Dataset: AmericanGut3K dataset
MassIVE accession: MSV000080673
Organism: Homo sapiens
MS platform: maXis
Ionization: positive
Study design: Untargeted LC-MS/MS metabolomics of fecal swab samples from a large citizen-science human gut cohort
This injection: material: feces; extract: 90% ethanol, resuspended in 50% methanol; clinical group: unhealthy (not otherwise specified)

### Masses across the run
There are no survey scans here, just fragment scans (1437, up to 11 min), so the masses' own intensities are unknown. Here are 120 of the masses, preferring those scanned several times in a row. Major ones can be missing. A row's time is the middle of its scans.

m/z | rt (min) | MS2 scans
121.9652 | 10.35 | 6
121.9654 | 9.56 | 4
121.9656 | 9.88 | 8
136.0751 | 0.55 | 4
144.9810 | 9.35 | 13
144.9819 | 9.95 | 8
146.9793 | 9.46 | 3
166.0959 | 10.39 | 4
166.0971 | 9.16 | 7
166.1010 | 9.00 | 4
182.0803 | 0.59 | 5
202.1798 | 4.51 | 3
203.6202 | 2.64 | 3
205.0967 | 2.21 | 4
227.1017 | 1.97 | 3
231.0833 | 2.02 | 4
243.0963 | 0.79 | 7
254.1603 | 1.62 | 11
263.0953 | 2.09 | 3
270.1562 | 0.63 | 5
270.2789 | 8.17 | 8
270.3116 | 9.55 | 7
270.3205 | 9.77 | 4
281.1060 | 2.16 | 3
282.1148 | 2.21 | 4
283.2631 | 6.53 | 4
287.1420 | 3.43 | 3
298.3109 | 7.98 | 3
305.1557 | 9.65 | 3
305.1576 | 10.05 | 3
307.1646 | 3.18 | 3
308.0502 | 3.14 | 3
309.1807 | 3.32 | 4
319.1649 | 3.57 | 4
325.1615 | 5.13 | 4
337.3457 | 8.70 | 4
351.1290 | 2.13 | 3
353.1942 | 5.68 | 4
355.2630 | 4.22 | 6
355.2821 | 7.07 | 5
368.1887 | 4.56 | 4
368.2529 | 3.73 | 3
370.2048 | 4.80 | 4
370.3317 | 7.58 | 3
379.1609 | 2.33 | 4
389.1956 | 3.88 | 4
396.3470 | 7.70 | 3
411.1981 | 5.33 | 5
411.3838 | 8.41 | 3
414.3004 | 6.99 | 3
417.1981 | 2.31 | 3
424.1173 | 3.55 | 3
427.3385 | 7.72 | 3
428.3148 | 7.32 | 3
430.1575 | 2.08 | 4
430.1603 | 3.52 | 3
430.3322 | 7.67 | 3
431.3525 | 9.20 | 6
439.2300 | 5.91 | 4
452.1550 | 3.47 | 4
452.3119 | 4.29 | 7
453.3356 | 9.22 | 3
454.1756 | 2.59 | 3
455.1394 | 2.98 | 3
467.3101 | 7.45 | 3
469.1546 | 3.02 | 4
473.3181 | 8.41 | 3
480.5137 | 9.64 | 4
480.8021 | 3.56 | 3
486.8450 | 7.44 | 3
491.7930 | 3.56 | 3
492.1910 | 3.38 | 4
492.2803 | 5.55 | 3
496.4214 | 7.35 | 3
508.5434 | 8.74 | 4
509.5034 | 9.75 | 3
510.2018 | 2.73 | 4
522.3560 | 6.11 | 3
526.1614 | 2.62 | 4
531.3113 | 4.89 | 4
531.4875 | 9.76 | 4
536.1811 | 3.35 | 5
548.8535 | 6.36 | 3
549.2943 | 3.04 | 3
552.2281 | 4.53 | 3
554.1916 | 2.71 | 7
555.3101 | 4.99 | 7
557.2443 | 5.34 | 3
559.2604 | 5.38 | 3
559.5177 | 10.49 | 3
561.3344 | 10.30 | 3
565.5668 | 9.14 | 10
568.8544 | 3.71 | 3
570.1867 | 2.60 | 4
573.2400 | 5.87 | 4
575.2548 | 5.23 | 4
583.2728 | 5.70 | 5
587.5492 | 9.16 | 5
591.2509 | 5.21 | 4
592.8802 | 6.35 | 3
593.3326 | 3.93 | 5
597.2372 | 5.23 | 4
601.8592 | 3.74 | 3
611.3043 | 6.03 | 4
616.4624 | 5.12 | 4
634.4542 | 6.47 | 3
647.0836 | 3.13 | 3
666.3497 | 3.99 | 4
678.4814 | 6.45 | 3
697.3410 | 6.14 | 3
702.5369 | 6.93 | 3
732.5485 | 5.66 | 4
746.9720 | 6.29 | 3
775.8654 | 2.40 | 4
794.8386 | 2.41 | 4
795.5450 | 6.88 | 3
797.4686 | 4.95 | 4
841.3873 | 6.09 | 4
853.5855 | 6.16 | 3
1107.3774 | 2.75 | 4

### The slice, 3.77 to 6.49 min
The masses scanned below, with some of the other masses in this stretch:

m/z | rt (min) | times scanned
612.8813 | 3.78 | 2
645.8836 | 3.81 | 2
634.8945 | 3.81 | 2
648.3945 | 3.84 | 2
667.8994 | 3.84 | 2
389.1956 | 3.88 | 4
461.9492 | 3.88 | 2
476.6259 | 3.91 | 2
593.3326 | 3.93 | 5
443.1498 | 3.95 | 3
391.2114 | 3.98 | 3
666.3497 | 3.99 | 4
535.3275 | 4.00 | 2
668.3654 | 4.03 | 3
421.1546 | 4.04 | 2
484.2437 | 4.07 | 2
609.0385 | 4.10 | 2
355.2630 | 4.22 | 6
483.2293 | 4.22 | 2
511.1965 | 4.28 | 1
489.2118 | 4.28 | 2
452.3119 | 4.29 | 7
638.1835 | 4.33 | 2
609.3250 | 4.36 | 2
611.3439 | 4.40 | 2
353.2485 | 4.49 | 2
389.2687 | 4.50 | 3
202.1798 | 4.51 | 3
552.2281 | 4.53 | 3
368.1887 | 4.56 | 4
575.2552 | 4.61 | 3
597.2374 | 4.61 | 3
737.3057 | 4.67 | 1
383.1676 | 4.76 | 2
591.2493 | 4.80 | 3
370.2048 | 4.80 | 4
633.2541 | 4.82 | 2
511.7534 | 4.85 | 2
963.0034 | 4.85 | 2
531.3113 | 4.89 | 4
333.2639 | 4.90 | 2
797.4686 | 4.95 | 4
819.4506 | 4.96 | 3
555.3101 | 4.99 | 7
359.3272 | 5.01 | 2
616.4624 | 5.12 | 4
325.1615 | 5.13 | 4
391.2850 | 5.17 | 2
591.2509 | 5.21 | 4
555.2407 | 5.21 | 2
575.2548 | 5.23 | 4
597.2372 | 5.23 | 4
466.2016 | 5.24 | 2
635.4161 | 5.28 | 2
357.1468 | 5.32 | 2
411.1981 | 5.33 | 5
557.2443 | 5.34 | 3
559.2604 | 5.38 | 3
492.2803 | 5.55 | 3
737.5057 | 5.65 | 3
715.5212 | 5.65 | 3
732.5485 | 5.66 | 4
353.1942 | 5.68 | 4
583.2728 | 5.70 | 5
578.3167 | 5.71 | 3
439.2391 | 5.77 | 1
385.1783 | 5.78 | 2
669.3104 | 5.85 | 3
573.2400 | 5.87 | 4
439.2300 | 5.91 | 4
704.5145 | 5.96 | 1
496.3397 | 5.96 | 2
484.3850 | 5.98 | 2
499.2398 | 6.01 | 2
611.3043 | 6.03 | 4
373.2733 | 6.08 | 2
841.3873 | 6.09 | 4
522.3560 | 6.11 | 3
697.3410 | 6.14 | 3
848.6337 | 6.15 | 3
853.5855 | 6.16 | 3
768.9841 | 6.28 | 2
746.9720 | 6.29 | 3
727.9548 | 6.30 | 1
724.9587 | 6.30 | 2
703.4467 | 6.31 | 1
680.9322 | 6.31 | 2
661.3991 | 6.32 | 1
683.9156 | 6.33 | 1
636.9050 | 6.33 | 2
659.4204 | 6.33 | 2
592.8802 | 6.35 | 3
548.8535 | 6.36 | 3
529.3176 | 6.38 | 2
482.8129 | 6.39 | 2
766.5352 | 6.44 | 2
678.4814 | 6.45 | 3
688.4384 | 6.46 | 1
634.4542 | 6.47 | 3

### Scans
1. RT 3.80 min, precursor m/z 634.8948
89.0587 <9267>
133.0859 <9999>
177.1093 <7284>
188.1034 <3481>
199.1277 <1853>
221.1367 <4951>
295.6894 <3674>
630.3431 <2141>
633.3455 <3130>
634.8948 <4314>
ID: Low-mass fragments fit 133.0859 C6H13O3+, 89.0587 C4H9O2+. Often a marker: 133.0859 (polyethylene glycol unit), 89.0587 (polyethylene glycol unit); isomers are possible.

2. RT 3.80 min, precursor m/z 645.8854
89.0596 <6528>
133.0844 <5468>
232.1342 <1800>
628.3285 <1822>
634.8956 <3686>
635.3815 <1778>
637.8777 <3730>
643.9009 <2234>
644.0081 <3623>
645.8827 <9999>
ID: Low-mass fragments fit 89.0596 C4H9O2+. Often a marker: 89.0596 (polyethylene glycol unit); isomers are possible.

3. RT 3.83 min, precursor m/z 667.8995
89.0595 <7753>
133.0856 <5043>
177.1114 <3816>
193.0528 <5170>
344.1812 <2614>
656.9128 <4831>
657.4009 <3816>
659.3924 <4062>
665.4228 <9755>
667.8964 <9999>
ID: Low-mass fragments fit 133.0856 C6H13O3+, 89.0595 C4H9O2+. Often a marker: 133.0856 (polyethylene glycol unit), 89.0595 (polyethylene glycol unit); isomers are possible.

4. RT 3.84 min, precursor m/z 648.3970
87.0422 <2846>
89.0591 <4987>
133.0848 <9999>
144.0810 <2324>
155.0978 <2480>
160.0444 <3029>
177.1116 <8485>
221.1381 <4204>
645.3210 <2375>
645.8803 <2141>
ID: Ion formula probably C32H58NO12+. This scan alone may not settle the call.

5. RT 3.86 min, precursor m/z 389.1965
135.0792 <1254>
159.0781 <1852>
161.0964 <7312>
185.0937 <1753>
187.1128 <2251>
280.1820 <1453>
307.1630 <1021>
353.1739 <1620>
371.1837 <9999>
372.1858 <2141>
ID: Ion formula probably C22H29O6+. This scan alone may not settle the call.

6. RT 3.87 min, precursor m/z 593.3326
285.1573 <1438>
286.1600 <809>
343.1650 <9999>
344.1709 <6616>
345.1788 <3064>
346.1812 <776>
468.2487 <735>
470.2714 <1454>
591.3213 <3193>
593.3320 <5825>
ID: C33H45N4O6+; most likely C33H44N4O6 as [M+H]+. No structure assigned. (p = 0.82). Class: Tetrapyrroles and derivatives.
Structure candidates for C33H44N4O6 [M+H]+, most likely first: CCC1=C(C)C(=O)NC1CC1=NC(=Cc2[nH]c(CC3NC(=O)C(CC)C3C)c(C)c2CCC(=O)O)C(CCC(=O)O)=C1C (in silico): 0.12; CCC=C(C)C(Cc1[nH]c(C=C2N=C(CC3NC(=O)C(C)=C3CC)C(C)=C2CCC(=O)O)c(CCC(=O)O)c1C)NC=O: 0.04; none of these: 0.84
Peak formulas, by exact mass: 285.1573 = C17H21N2O2+; 343.1650 = C19H23N2O4+; 344.1709 = C19H24N2O4+•; 345.1788 = C19H25N2O4+; 593.3320 = C33H45N4O6+ (precursor)

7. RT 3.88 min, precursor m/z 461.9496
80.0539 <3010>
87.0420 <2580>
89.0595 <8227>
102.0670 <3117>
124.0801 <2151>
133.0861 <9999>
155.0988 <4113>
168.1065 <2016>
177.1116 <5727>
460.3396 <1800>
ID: Low-mass fragments fit 133.0861 C6H13O3+, 89.0595 C4H9O2+. Often a marker: 133.0861 (polyethylene glycol unit), 89.0595 (polyethylene glycol unit); isomers are possible.

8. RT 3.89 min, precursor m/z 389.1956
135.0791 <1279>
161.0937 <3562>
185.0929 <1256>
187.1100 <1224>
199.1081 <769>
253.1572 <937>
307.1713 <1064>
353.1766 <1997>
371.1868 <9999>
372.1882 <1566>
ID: Ion formula probably C22H29O6+. This scan alone may not settle the call.

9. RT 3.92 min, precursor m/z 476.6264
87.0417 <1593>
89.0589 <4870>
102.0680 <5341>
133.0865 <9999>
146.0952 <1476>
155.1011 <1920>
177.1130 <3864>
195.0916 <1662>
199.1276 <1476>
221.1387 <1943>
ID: Low-mass fragments fit 146.0952 C10H12N+, 89.0589 C4H9O2+. Often a marker: 89.0589 (polyethylene glycol unit); isomers are possible.

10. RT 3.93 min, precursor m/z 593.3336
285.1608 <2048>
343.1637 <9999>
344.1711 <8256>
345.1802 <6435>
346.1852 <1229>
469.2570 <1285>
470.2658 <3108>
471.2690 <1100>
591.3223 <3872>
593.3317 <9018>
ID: C33H45N4O6+; most likely C33H44N4O6 as [M+H]+. No structure assigned. (p = 0.84). Class: Tetrapyrroles and derivatives.
Structure candidates for C33H44N4O6 [M+H]+, most likely first: CCC1=C(C)C(=O)NC1CC1=NC(=Cc2[nH]c(CC3NC(=O)C(CC)C3C)c(C)c2CCC(=O)O)C(CCC(=O)O)=C1C (in silico): 0.12; CCC=C(C)C(Cc1[nH]c(C=C2N=C(CC3NC(=O)C(C)=C3CC)C(C)=C2CCC(=O)O)c(CCC(=O)O)c1C)NC=O: 0.04; none of these: 0.84
Peak formulas, by exact mass: 285.1608 = C22H21+; 343.1637 = C19H23N2O4+; 344.1711 = C19H24N2O4+•; 345.1802 = C19H25N2O4+; 469.2570 = C28H37O6+; 470.2658 = C31H36NO3+; 593.3317 = C33H45N4O6+ (precursor)

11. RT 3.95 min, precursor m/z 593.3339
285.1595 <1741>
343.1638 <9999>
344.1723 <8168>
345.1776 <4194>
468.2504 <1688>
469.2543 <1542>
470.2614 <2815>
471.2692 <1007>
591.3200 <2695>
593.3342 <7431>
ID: C33H45N4O6+; most likely C33H44N4O6 as [M+H]+. No structure assigned. (p = 0.86).
Structure candidates for C33H44N4O6 [M+H]+, most likely first: CCC1=C(C)C(=O)NC1CC1=NC(=Cc2[nH]c(CC3NC(=O)C(CC)C3C)c(C)c2CCC(=O)O)C(CCC(=O)O)=C1C (in silico): 0.12; CCC=C(C)C(Cc1[nH]c(C=C2N=C(CC3NC(=O)C(C)=C3CC)C(C)=C2CCC(=O)O)c(CCC(=O)O)c1C)NC=O: 0.04; none of these: 0.84
Peak formulas, by exact mass: 285.1595 = C17H21N2O2+; 343.1638 = C19H23N2O4+; 344.1723 = C22H22N3O+; 345.1776 = C19H25N2O4+; 468.2504 = C31H34NO3+; 469.2543 = C28H37O6+; 470.2614 = C26H36N3O5+; 471.2692 = C28H39O6+; 593.3342 = C33H45N4O6+ (precursor)

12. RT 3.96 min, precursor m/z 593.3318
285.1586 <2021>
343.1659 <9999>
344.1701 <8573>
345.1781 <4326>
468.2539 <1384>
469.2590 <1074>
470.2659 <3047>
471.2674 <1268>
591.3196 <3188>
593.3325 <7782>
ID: C33H45N4O6+; most likely C33H44N4O6 as [M+H]+. No structure assigned. (p = 0.85).
Structure candidates for C33H44N4O6 [M+H]+, most likely first: CCC1=C(C)C(=O)NC1CC1=NC(=Cc2[nH]c(CC3NC(=O)C(CC)C3C)c(C)c2CCC(=O)O)C(CCC(=O)O)=C1C (in silico): 0.12; CCC=C(C)C(Cc1[nH]c(C=C2N=C(CC3NC(=O)C(C)=C3CC)C(C)=C2CCC(=O)O)c(CCC(=O)O)c1C)NC=O: 0.04; none of these: 0.84
Peak formulas, by exact mass: 285.1586 = C17H21N2O2+; 344.1701 = C19H24N2O4+•; 345.1781 = C19H25N2O4+; 468.2539 = C31H34NO3+; 470.2659 = C31H36NO3+; 593.3325 = C33H45N4O6+ (precursor)

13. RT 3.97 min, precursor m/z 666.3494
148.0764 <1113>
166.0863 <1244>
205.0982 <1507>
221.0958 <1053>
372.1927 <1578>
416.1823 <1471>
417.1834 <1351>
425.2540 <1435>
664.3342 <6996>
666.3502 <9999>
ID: Low-mass fragments fit 166.0863 C9H12NO2+.

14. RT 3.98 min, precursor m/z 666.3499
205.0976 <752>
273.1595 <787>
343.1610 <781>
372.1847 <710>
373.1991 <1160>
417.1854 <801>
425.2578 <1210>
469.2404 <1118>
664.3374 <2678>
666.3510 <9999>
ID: Unknown.

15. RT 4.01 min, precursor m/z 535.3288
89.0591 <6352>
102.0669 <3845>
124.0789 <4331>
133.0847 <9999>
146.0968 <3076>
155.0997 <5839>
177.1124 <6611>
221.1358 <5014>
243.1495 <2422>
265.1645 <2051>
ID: Ion formula probably C30H47O8+. This scan alone may not settle the call. Some main peaks are unassigned, so the spectrum may be mixed.

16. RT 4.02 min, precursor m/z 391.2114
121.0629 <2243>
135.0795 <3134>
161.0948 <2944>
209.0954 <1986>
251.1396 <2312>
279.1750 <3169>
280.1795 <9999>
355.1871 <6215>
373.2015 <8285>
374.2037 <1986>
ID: C22H31O6+; most likely C22H30O6 as [M+H]+. No structure assigned. (p = 0.89).
Structure candidates for C22H30O6 [M+H]+, most likely first: CC1CC2C(C(O)CC3(C)C2CCC3(O)C(=O)C(O)O)C2(C)C=CC(=O)C=C12: 0.19; CC1(O)CC2C(C(O)CC3(C)C2CCC3(O)C(=O)CO)C2(C)C=CC(=O)C=C12: 0.09; CC1CC2C(C(O)CC3(C)C2CC(O)C3(O)C(=O)CO)C2(C)C=CC(=O)C=C12: 0.06; none of these: 0.66
Peak formulas, by exact mass: 135.0795 = C9H11O+; 161.0948 = C11H13O+; 209.0954 = C15H13O+; 280.1795 = C20H24O+•; 355.1871 = C22H27O4+ loss of 2 H2O; 373.2015 = C22H29O5+ loss of H2O

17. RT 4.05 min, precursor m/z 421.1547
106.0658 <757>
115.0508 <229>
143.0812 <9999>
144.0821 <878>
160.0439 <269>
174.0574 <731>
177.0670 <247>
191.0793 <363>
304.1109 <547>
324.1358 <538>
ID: The ion is C22H22ClN6O+. This scan alone may not settle the call.

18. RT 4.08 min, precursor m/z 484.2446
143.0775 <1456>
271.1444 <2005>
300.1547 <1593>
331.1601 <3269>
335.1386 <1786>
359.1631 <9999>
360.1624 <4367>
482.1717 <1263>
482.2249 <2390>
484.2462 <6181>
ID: Not annotated.

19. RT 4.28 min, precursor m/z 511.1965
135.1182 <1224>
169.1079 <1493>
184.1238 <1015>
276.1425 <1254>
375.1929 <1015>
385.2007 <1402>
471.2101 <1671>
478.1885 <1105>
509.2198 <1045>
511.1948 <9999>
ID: Ion formula probably C26H32NaO9+. Another ion of the same compound would help confirm this.

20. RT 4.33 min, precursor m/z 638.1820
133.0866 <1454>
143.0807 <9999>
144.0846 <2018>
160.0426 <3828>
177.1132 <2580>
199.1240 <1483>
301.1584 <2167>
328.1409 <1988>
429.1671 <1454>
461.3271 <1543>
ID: Low-mass fragments fit 143.0807 C6H11N2O2+.

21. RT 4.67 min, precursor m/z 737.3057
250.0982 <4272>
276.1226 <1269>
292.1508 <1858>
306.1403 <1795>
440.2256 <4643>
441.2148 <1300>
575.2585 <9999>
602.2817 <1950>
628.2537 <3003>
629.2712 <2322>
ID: Ion formula probably C39H46FN2O11+. (p = 0.58)

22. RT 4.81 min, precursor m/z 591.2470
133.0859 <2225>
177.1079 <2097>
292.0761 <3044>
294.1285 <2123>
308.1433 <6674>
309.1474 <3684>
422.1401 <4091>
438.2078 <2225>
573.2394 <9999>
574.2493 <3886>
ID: C33H36FN2O7+; most likely C33H35FN2O7 as [M+H]+. No structure assigned. This scan alone may not settle the call. (p = 0.71).
Peak formulas, by exact mass: 294.1285 = C19H17FNO+; 422.1401 = C24H21FNO5+; 573.2394 = C33H34FN2O6+ loss of H2O

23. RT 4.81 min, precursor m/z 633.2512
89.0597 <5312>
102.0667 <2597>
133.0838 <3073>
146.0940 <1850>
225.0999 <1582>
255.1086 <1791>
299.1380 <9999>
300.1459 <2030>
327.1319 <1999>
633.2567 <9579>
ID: Low-mass fragments fit 89.0597 C4H9O2+. Often a marker: 89.0597 (polyethylene glycol unit); isomers are possible.

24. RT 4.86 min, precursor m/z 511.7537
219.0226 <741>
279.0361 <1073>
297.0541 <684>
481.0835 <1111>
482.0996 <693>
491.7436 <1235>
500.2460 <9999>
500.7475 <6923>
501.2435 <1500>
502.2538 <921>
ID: Mass differences fit HF to 491.7436.

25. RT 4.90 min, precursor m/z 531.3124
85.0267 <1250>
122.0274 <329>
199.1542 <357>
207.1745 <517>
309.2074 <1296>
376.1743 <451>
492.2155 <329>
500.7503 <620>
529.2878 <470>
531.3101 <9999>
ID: Not annotated.

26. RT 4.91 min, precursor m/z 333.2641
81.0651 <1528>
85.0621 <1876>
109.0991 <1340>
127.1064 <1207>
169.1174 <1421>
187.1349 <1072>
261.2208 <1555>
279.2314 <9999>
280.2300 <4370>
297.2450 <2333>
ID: Ion formula probably C18H37O5+.

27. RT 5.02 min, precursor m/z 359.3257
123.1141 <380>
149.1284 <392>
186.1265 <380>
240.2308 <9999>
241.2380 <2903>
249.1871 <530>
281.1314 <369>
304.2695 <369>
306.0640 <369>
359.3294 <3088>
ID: Ion formula probably C20H43N2O3+. (p = 0.79).
Peak formulas, by exact mass: 240.2308 = C15H30NO+; 359.3294 = C20H43N2O3+ (precursor)

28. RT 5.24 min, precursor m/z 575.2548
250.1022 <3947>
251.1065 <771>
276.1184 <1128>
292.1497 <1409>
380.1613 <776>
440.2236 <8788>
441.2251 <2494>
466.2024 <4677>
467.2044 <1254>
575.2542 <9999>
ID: [M+H]+ of C33H35FN2O6: para-Hydroxyatorvastatin, CC(C)c1c(C(=O)Nc2ccc(O)cc2)c(-c2ccccc2)c(-c2ccc(F)cc2)n1CCC(O)CC(O)CC(=O)O, or an isomer much like it. (p = 0.96).
Structure candidates for C33H35FN2O6 [M+H]+, most likely first: para-Hydroxyatorvastatin, CC(C)c1c(C(=O)Nc2ccc(O)cc2)c(-c2ccccc2)c(-c2ccc(F)cc2)n1CCC(O)CC(O)CC(=O)O: 0.41; ortho-Hydroxyatorvastatin, CC(C)c1c(C(=O)Nc2ccccc2O)c(-c2ccccc2)c(-c2ccc(F)cc2)n1CCC(O)CC(O)CC(=O)O: 0.12; none of these: 0.47
Peak formulas, by exact mass: 250.1022 = C17H13FN+; 276.1184 = C19H15FN+; 292.1497 = C20H19FN+; 380.1613 = C26H22NO2+; 575.2542 = C33H36FN2O6+ (precursor)

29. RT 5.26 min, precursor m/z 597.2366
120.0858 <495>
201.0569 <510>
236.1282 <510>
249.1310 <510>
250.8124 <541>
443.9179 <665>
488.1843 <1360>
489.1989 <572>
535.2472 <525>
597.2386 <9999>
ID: Comes out with scan 28, and the two masses fit one molecule, C33H35FN2O6, as [M+H]+ there and [M+Na]+ here. [M+Na]+ of C33H35FN2O6, probably para-Hydroxyatorvastatin, CC(C)c1c(C(=O)Nc2ccc(O)cc2)c(-c2ccccc2)c(-c2ccc(F)cc2)n1CCC(O)CC(O)CC(=O)O. Another ion of the same compound would help confirm this. (p = 0.78).
Peak formulas, by exact mass: 249.1310 = C11H21O6+; 597.2386 = C33H35FN2NaO6+ (precursor)

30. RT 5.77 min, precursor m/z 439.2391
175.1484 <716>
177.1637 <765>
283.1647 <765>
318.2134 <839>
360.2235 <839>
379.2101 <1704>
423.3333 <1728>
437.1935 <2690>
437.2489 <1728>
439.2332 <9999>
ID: Unknown.

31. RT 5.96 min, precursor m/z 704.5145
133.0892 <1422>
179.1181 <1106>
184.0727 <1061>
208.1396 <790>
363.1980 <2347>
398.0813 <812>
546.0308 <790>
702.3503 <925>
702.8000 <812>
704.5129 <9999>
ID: Not annotated.

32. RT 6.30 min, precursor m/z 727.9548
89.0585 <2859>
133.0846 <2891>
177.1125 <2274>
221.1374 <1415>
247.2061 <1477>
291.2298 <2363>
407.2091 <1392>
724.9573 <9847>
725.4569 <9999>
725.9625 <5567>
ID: Low-mass fragments fit 89.0585 C4H9O2+. Often a marker: 89.0585 (polyethylene glycol unit); isomers are possible.

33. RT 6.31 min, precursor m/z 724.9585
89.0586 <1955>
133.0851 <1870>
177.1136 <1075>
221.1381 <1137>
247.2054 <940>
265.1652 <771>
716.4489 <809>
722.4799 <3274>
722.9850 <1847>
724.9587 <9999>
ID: Low-mass fragments fit 89.0586 C4H9O2+. Often a marker: 89.0586 (polyethylene glycol unit); isomers are possible.

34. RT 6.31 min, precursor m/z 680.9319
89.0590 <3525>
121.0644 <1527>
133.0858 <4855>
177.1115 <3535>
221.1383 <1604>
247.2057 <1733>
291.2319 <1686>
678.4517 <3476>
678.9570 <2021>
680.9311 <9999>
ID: Low-mass fragments fit 133.0858 C6H13O3+, 89.0590 C4H9O2+. Often a marker: 133.0858 (polyethylene glycol unit), 89.0590 (polyethylene glycol unit); isomers are possible.

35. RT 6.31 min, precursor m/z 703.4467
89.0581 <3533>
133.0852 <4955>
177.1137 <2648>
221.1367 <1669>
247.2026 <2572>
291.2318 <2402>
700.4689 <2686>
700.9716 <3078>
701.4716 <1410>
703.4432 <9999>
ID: No annotation.

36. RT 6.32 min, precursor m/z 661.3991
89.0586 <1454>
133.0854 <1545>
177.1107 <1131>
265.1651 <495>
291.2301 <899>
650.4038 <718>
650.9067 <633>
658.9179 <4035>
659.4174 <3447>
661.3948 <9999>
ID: Ion formula probably C30H61O15+.

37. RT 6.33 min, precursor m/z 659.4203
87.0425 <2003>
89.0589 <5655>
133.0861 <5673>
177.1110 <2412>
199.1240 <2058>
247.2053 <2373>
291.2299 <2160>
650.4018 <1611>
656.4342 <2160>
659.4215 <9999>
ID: Low-mass fragments fit 133.0861 C6H13O3+, 89.0589 C4H9O2+. Often a marker: 133.0861 (polyethylene glycol unit), 89.0589 (polyethylene glycol unit); isomers are possible.

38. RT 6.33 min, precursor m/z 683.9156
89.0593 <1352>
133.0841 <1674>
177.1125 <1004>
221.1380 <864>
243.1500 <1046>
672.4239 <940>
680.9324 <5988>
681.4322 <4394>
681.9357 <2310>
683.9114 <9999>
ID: Low-mass fragments fit 89.0593 C4H9O2+. Often a marker: 89.0593 (polyethylene glycol unit); isomers are possible.

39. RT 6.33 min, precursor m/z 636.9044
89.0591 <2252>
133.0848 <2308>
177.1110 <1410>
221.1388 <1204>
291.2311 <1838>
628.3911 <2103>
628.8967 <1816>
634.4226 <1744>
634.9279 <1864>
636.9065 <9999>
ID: Low-mass fragments fit 89.0591 C4H9O2+. Often a marker: 89.0591 (polyethylene glycol unit); isomers are possible.

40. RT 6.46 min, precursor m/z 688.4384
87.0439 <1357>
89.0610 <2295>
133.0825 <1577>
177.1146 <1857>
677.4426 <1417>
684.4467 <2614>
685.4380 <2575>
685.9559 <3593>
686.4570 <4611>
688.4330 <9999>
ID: Low-mass fragments fit 87.0439 C4H7O2+.

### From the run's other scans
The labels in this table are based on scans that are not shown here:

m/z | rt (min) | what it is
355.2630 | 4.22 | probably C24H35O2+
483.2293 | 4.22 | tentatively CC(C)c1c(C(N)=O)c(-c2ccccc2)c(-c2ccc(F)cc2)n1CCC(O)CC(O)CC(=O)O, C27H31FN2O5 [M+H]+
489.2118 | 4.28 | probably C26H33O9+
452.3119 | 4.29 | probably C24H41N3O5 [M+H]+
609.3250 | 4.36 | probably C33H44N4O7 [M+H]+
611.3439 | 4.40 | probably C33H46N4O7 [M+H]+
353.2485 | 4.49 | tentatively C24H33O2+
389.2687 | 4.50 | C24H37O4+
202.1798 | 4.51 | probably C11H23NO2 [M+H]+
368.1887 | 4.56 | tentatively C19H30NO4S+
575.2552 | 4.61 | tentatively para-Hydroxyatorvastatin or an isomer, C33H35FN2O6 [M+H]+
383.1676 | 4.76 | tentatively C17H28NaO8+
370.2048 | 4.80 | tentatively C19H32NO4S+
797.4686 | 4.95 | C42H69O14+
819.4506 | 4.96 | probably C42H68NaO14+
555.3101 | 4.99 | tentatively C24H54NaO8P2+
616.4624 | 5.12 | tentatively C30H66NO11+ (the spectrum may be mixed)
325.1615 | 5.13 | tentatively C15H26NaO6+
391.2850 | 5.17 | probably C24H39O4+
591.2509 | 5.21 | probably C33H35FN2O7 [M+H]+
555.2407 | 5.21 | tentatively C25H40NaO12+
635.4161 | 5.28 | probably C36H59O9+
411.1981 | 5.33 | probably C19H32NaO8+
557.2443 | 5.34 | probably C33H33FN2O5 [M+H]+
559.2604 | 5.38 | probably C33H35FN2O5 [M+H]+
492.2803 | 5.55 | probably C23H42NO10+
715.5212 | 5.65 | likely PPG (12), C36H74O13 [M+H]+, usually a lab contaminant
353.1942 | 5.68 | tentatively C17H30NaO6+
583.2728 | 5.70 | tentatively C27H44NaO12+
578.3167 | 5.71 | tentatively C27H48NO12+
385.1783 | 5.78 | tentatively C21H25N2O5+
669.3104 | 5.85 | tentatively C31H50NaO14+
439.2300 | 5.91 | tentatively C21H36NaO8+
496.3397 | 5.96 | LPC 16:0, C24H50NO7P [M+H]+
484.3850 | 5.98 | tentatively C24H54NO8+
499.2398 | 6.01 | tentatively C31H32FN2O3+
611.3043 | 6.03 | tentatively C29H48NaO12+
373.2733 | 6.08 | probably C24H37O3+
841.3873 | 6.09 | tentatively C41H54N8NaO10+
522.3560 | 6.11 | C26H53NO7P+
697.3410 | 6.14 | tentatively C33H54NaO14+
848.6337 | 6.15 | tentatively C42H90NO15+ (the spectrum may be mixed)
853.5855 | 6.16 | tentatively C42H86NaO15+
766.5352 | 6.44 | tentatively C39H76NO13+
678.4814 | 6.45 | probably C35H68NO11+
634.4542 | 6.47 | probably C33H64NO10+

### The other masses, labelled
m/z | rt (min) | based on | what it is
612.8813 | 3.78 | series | probably an ethoxylated polymer, in a series 44.026 Da apart in neutral mass
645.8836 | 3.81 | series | probably an ethoxylated polymer, in a series 44.026 Da apart in neutral mass
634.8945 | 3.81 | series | probably an ethoxylated polymer, in a series 44.026 Da apart in neutral mass
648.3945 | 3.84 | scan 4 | tentatively C32H58NO12+, in a PEG-type series, so probably a contaminant
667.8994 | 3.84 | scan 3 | unlabelled
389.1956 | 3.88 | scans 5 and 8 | tentatively C22H29O6+
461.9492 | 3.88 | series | probably an ethoxylated polymer, in a series 44.026 Da apart in neutral mass
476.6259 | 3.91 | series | probably an ethoxylated polymer, in a series 44.026 Da apart in neutral mass
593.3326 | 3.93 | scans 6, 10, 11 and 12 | probably C33H44N4O6 [M+H]+
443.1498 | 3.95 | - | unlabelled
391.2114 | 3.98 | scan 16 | probably C22H30O6 [M+H]+
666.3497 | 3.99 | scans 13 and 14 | unlabelled
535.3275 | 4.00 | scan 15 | tentatively C30H47O8+ (the spectrum may be mixed), in a PEG-type series, so probably a contaminant
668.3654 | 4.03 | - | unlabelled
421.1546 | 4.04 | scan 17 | probably C22H22ClN6O+
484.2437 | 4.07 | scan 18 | unlabelled
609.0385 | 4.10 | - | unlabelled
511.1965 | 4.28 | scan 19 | tentatively C26H32NaO9+
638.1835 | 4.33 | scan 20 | unlabelled
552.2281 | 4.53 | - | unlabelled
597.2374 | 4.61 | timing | probably [M+Na]+ of the molecule that gives 575.2552 (tentatively para-Hydroxyatorvastatin or an isomer)
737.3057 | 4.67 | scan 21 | tentatively C39H46FN2O11+
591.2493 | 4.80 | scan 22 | probably C33H35FN2O7 [M+H]+
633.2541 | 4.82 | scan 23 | unlabelled
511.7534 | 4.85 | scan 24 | unlabelled
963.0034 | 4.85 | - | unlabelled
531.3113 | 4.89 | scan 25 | unlabelled
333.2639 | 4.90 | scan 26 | tentatively C18H37O5+
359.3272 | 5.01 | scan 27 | tentatively C20H43N2O3+
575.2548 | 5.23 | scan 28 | para-Hydroxyatorvastatin or an isomer, C33H35FN2O6 [M+H]+
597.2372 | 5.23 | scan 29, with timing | probably [M+Na]+ of the molecule that gives 575.2548 (para-Hydroxyatorvastatin or an isomer)
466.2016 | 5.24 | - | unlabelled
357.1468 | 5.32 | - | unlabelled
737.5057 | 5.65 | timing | probably [M+Na]+ of the molecule that gives 715.5212 (likely PPG (12)), usually a lab contaminant
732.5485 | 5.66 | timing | probably [M+NH4]+ of the molecule that gives 715.5212 (likely PPG (12)), usually a lab contaminant
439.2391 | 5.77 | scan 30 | unlabelled
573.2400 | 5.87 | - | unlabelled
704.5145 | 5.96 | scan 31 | unlabelled
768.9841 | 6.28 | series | probably an ethoxylated polymer, in a series 44.026 Da apart in neutral mass
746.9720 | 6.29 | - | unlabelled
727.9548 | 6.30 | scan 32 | unlabelled
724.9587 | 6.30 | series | probably an ethoxylated polymer, in a series 44.026 Da apart in neutral mass
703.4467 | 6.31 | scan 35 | unlabelled
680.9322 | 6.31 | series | probably an ethoxylated polymer, in a series 44.026 Da apart in neutral mass
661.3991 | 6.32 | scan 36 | tentatively C30H61O15+
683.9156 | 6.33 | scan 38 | unlabelled
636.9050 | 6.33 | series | probably an ethoxylated polymer, in a series 44.026 Da apart in neutral mass
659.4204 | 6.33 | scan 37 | unlabelled
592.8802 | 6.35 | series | probably an ethoxylated polymer, in a series 44.026 Da apart in neutral mass
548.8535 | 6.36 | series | probably an ethoxylated polymer, in a series 44.026 Da apart in neutral mass
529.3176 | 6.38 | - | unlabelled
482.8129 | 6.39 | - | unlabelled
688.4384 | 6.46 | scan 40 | unlabelled

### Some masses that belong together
- At 4.61 min, 2 masses probably come from one molecule, tentatively para-Hydroxyatorvastatin or an isomer (C33H35FN2O6): 575.2552 [M+H]+ and 597.2374 [M+Na]+.
- At 5.23 min, 2 masses probably come from one molecule, para-Hydroxyatorvastatin or an isomer (C33H35FN2O6): 575.2548 [M+H]+ and 597.2372 [M+Na]+.
- At 5.65 min, 3 masses probably come from one molecule, likely PPG (12) (C36H74O13), usually a lab contaminant: 715.5212 [M+H]+, 737.5057 [M+Na]+ and 732.5485 [M+NH4]+.